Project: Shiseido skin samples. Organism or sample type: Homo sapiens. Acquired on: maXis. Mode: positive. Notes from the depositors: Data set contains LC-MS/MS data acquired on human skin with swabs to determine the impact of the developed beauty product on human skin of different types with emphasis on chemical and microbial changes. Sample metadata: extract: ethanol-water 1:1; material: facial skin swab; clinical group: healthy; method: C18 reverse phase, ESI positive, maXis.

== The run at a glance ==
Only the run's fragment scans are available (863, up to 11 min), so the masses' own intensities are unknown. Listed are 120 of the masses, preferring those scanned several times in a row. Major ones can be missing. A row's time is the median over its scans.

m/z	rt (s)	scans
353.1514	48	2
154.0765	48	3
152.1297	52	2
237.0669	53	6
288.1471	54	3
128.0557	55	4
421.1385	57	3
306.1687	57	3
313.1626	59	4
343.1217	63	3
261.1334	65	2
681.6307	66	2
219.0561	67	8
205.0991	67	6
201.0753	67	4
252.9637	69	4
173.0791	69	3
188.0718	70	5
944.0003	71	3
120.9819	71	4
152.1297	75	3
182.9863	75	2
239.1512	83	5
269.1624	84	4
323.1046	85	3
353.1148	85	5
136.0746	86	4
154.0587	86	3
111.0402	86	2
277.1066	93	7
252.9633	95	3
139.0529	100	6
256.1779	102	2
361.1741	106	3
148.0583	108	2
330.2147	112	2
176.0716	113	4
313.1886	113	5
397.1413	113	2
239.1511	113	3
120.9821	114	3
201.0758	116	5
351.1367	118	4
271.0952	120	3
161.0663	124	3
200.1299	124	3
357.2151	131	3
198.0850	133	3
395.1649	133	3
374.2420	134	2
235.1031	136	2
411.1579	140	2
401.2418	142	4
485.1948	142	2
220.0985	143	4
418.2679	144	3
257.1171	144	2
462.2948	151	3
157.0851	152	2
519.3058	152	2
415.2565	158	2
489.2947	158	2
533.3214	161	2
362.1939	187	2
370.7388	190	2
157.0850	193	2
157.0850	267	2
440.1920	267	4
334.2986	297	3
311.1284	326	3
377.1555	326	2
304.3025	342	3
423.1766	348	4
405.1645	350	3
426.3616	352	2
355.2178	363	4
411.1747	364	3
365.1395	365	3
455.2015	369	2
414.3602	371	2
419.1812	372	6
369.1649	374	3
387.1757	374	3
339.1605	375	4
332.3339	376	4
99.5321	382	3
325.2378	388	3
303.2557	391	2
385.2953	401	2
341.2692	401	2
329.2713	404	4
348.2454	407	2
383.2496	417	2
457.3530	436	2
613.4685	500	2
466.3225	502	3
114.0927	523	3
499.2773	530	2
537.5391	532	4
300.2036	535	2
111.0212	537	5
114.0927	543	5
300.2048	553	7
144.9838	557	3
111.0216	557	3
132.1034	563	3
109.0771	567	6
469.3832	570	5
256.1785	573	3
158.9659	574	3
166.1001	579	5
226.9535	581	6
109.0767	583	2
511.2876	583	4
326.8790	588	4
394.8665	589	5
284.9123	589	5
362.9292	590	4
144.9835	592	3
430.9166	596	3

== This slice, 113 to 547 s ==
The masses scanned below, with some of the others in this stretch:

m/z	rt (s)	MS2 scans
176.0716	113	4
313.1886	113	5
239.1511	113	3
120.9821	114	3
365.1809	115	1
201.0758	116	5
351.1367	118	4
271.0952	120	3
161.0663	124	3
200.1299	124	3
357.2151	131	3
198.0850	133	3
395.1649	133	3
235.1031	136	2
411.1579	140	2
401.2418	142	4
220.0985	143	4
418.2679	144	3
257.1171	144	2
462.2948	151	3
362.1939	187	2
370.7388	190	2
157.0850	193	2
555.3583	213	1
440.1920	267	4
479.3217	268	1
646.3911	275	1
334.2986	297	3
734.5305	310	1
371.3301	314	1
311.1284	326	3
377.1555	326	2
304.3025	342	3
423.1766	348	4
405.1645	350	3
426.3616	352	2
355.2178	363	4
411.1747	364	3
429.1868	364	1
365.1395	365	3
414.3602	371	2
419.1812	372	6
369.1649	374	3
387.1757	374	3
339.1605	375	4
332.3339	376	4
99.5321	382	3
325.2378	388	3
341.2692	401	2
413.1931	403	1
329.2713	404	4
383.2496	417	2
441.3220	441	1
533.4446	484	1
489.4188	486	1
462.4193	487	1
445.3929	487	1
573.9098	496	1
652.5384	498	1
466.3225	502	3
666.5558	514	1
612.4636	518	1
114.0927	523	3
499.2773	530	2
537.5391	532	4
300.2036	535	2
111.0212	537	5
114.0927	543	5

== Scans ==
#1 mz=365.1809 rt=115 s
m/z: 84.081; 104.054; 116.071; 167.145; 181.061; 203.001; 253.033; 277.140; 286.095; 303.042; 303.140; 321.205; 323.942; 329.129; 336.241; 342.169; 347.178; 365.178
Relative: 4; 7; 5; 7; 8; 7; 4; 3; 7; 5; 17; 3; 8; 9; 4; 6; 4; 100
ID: Low-mass fragments fit 167.145 C11H19O+, 116.071 C5H10NO2+, 84.081 C5H10N+. Formula: undetermined. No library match.

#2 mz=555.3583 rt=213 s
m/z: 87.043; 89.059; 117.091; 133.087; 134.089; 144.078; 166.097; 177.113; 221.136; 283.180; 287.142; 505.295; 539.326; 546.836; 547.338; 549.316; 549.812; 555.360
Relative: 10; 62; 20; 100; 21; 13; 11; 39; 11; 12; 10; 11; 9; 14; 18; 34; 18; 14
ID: Low-mass fragments fit 89.059 C4H9O2+, 87.043 C4H7O2+. Formula: undetermined. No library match.

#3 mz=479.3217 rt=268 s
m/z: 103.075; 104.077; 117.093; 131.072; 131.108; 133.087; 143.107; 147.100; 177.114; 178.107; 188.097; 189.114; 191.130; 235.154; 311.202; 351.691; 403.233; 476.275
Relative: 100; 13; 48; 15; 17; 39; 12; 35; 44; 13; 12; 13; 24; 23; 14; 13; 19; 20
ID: Low-mass fragments fit 117.093 C6H13O2+. Formula: undetermined. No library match.

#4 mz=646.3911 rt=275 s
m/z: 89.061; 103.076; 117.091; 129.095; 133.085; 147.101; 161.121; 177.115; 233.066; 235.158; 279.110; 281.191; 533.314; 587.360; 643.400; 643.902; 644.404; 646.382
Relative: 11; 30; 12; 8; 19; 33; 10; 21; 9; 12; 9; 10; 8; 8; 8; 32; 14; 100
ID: Low-mass fragments fit 89.061 C4H9O2+. Formula: undetermined. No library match.

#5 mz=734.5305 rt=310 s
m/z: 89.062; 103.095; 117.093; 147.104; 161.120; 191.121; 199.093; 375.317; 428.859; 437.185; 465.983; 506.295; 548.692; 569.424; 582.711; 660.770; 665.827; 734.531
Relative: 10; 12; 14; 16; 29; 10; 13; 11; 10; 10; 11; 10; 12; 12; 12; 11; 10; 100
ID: Low-mass fragments fit 89.062 C4H9O2+. Formula: undetermined. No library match.

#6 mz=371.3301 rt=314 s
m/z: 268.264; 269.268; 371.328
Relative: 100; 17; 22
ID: Ion formula probably C21H43N2O3+.
Peak assignments: 268.264: C17H34NO+; 371.328: C21H43N2O3+ precursor

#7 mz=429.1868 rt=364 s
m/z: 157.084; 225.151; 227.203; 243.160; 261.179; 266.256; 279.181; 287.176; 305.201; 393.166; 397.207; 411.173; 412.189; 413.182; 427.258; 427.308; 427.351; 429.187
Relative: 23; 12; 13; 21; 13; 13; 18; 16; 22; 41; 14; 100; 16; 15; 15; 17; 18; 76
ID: Neutral losses: H2O to 411.173, 2 H2O to 393.166. Ranked ion formulas (unconfirmed): C19H29N2O9+ 0.45; C22H27FN4O2P+ 0.16. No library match.

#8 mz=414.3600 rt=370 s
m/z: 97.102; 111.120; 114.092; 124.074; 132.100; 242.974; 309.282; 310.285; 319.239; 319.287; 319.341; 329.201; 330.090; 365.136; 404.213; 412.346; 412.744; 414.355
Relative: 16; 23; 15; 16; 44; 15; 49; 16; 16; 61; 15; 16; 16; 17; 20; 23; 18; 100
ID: Ion formula probably C24H48NO4+.

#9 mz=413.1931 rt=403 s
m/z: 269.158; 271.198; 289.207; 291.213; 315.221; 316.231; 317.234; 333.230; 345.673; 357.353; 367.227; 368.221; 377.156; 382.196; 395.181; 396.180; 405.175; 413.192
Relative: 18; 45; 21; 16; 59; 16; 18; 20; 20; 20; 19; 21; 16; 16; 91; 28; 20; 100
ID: Ion formula probably C23H29N2O3S+. This scan alone may not settle the call.

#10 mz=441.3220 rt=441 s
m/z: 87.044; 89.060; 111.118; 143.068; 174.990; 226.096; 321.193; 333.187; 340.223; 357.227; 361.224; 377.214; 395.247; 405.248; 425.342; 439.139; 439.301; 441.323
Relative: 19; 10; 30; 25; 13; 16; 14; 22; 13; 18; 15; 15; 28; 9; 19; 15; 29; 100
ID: Low-mass fragments fit 111.118 C8H15+, 89.060 C4H9O2+, 87.044 C4H7O2+. Formula: undetermined. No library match.

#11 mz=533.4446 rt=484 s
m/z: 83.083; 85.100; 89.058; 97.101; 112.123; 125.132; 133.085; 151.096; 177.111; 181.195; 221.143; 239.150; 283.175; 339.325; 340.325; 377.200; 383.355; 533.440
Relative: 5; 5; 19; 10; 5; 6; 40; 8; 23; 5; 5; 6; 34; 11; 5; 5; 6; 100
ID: C30H61O7+; most likely C30H60O7 as [M+H]+. No structure assigned.
Chance of each structure for C30H60O7 [M+H]+: CCCCCCCCC=CCCCCCCCCOCCOCCOCCOCCOCCOCCO, p=0.45; not listed, p=0.55
Peak assignments: 85.100: C6H13+; 97.101: C7H13+; 125.132: C9H17+; 151.096: C6H15O4+; 181.195: C13H25+; 239.150: C10H23O6+; 283.175: C12H27O7+; 339.325: C22H43O2+; 383.355: C24H47O3+; 533.440: C30H61O7+ precursor

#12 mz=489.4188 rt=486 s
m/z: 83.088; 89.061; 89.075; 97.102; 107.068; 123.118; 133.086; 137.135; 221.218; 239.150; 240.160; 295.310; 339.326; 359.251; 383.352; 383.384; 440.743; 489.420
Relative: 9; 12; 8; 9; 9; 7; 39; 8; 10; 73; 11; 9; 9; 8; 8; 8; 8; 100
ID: Ion formula probably C28H57O6+. Another ion of the same compound would help confirm this.
Peak assignments: 97.102: C7H13+; 123.118: C9H15+; 239.150: C10H23O6+; 339.326: C22H43O2+; 383.352: C24H47O3+; 383.384: C25H51O2+; 489.420: C28H57O6+ precursor

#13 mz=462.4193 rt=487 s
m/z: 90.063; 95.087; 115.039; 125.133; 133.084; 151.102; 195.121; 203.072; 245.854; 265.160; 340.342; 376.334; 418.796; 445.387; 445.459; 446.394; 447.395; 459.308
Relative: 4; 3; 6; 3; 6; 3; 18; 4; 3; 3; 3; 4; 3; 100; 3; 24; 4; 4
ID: [M+NH4]+ of C26H52O5; a weak lead is 2-[2-[2-(2-octadec-9-enoxyethoxy)ethoxy]ethoxy]ethanol, CCCCCCCCC=CCCCCCCCCOCCOCCOCCOCCO or something close to it. Likely class: Organooxygen compounds.
Peak assignments: 115.039: C5H7O3+; 195.121: C8H19O5+; 445.387: C26H53O5+ (NH3 lost)

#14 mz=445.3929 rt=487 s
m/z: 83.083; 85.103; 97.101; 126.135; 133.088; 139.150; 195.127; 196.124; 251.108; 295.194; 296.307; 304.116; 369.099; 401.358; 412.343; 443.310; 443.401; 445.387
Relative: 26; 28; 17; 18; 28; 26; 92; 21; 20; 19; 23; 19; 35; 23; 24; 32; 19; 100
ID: Elutes with scan 13, and together they fit one molecule, C26H52O5, as [M+NH4]+ there and [M+H]+ here. So this ion is probably C26H53O5+.

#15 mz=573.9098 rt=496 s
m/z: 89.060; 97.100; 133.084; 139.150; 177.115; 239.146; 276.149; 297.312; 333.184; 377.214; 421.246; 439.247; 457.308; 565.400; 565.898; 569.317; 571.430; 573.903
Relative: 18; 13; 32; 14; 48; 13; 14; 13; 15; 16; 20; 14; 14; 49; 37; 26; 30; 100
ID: Low-mass fragments fit 139.150 C10H19+, 97.100 C7H13+, 89.060 C4H9O2+. Formula: undetermined. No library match.

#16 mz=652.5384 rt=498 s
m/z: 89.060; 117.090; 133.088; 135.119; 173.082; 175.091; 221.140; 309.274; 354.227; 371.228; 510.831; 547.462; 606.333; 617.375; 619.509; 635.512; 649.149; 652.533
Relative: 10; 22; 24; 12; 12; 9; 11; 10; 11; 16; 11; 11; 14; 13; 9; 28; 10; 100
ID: Neutral losses: NH3 to 635.512. Low-mass fragments fit 89.060 C4H9O2+. Formula: undetermined. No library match.

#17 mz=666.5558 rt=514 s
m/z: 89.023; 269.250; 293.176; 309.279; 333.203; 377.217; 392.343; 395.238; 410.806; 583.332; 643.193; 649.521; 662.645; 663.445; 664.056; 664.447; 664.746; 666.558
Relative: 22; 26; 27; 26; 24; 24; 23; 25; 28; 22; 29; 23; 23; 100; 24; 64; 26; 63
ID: Low-mass fragments fit 89.023 C3H5O3+. Formula: undetermined. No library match.

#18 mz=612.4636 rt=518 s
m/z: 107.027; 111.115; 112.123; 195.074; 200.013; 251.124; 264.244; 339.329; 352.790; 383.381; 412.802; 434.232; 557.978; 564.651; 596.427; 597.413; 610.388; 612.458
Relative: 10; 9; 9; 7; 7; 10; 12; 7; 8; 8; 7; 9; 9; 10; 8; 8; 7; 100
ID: Low-mass fragments fit 111.115 C8H15+. Formula: undetermined. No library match.

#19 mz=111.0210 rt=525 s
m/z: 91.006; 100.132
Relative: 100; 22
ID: Ion formula probably C2H8O3P+. This scan alone may not settle the call.

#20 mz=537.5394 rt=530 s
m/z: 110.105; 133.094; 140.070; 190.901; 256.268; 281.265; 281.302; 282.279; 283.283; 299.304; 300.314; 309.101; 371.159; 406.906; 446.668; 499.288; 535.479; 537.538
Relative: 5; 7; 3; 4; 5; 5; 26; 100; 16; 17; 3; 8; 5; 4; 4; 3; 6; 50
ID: [M+H]+ of C34H68N2O2; a weak lead is N-[2-(hexadecanoylamino)ethyl]hexadecanamide, CCCCCCCCCCCCCCCC(=O)NCCNC(=O)CCCCCCCCCCCCCCC or something close to it. Likely class: Fatty Acyls. This scan alone may not settle the call.
Peak assignments: 282.279: C18H36NO+; 299.304: C18H39N2O+; 537.538: C34H69N2O2+ precursor

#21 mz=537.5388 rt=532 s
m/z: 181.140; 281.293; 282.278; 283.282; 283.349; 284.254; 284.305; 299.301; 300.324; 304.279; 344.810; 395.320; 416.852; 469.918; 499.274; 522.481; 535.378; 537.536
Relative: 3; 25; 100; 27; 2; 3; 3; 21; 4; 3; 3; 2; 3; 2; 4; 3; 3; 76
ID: [M+H]+ of C34H68N2O2; a weak lead is N-[2-(hexadecanoylamino)ethyl]hexadecanamide, CCCCCCCCCCCCCCCC(=O)NCCNC(=O)CCCCCCCCCCCCCCC or something close to it. This scan alone may not settle the call.
Peak assignments: 281.293: C18H37N2+; 282.278: C18H36NO+; 300.324: C19H42NO+; 537.536: C34H69N2O2+ precursor

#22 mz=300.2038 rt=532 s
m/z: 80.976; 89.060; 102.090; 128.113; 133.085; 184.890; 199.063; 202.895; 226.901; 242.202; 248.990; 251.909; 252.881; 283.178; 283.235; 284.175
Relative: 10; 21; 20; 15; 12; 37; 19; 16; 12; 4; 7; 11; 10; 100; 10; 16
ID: Likely Hexaethylene glycol, OCCOCCOCCOCCOCCOCCO (C12H26O7, [M+NH4]+). This scan alone may not settle the call.
Chance of each structure for C12H26O7 [M+NH4]+: Hexaethylene glycol, OCCOCCOCCOCCOCCOCCO, p=0.76; not listed, p=0.24
Peak assignments: 89.060: C4H9O2+ (*CCOCCO); 133.085: C6H13O3+ (*CCOCCOCCO); 283.178: C12H27O7+ (NH3 lost)

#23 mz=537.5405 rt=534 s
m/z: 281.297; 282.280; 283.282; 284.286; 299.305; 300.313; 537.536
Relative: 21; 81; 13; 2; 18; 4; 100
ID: [M+H]+ of C34H68N2O2; a weak lead is N-[2-(hexadecanoylamino)ethyl]hexadecanamide, CCCCCCCCCCCCCCCC(=O)NCCNC(=O)CCCCCCCCCCCCCCC or something close to it.
Peak assignments: 281.297: C18H37N2+; 282.280: C18H36NO+; 299.305: C18H39N2O+; 537.536: C34H69N2O2+ precursor

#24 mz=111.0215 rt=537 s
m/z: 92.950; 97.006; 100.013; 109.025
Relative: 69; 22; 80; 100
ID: Ion formula probably C2H8O3P+. This scan alone may not settle the call.

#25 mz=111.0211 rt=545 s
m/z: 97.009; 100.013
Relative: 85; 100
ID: Ion formula probably C2H8O3P+. This scan alone may not settle the call.

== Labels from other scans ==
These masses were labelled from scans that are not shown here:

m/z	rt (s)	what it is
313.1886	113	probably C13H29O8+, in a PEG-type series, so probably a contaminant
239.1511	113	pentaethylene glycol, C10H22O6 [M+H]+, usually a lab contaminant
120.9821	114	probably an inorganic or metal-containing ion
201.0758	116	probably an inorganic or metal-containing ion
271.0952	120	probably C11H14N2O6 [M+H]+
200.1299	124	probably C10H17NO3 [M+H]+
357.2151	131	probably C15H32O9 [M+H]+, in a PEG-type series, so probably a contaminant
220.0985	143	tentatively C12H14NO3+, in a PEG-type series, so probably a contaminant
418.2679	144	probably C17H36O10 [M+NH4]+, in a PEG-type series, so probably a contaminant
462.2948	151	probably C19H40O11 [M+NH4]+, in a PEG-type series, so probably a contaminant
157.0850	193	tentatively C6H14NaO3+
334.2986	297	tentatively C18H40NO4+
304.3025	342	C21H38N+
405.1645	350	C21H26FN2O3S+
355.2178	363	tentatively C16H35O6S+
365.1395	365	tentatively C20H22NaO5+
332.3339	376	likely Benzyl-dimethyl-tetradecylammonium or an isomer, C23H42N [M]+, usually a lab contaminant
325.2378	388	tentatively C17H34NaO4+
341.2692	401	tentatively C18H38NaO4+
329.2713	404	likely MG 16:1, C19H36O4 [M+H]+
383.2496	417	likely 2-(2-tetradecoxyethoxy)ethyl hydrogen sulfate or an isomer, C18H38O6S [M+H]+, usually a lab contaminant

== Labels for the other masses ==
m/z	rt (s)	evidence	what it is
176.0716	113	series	likely a PEG-type polymer or detergent, in a series 44.026 Da apart in neutral mass
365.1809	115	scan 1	unknown
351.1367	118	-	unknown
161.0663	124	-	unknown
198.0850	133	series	likely a PEG-type polymer or detergent, in a series 44.026 Da apart in neutral mass
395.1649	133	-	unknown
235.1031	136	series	likely a PEG-type polymer or detergent, in a series 44.026 Da apart in neutral mass
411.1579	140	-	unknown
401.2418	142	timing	probably [M+H]+ of the molecule that gives 418.2679 (C17H36O10), in a PEG-type series, so probably a contaminant
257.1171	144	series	likely a PEG-type polymer or detergent, in a series 44.026 Da apart in neutral mass
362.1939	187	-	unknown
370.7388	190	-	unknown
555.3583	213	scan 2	unknown
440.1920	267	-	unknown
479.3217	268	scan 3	unknown
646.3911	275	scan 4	unknown
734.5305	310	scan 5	unknown
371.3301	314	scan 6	tentatively C21H43N2O3+
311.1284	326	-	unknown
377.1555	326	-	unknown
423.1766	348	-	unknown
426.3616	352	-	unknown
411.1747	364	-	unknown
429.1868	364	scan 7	unknown
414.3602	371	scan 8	tentatively C24H48NO4+
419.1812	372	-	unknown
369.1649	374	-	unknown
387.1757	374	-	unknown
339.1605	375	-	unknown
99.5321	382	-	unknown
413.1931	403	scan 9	tentatively C23H29N2O3S+
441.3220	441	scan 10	unknown
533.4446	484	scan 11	probably C30H60O7 [M+H]+
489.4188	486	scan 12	tentatively C28H57O6+
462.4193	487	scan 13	tentatively 2-[2-[2-(2-octadec-9-enoxyethoxy)ethoxy]ethoxy]ethanol or an isomer, C26H52O5 [M+NH4]+, usually a lab contaminant
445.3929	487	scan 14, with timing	probably [M+H]+ of the molecule that gives 462.4193 (C26H52O5), usually a lab contaminant
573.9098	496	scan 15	unknown
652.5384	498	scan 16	unknown
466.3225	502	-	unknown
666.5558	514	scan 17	unknown
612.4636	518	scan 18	unknown
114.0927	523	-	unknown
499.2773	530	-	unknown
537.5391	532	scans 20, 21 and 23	tentatively N-[2-(hexadecanoylamino)ethyl]hexadecanamide or an isomer, C34H68N2O2 [M+H]+, usually a lab contaminant
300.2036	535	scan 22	likely Hexaethylene glycol, C12H26O7 [M+NH4]+, usually a lab contaminant
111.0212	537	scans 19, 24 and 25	tentatively C2H8O3P+
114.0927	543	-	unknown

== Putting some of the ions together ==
- At 144 s, 2 masses probably come from one molecule, C17H36O10, in a PEG-type series, so probably a contaminant: 418.2679 [M+NH4]+ and 401.2418 [M+H]+.
- At 487 s, 2 masses probably come from one molecule, tentatively 2-[2-[2-(2-octadec-9-enoxyethoxy)ethoxy]ethoxy]ethanol or an isomer (C26H52O5), usually a lab contaminant: 462.4193 [M+NH4]+ and 445.3929 [M+H]+.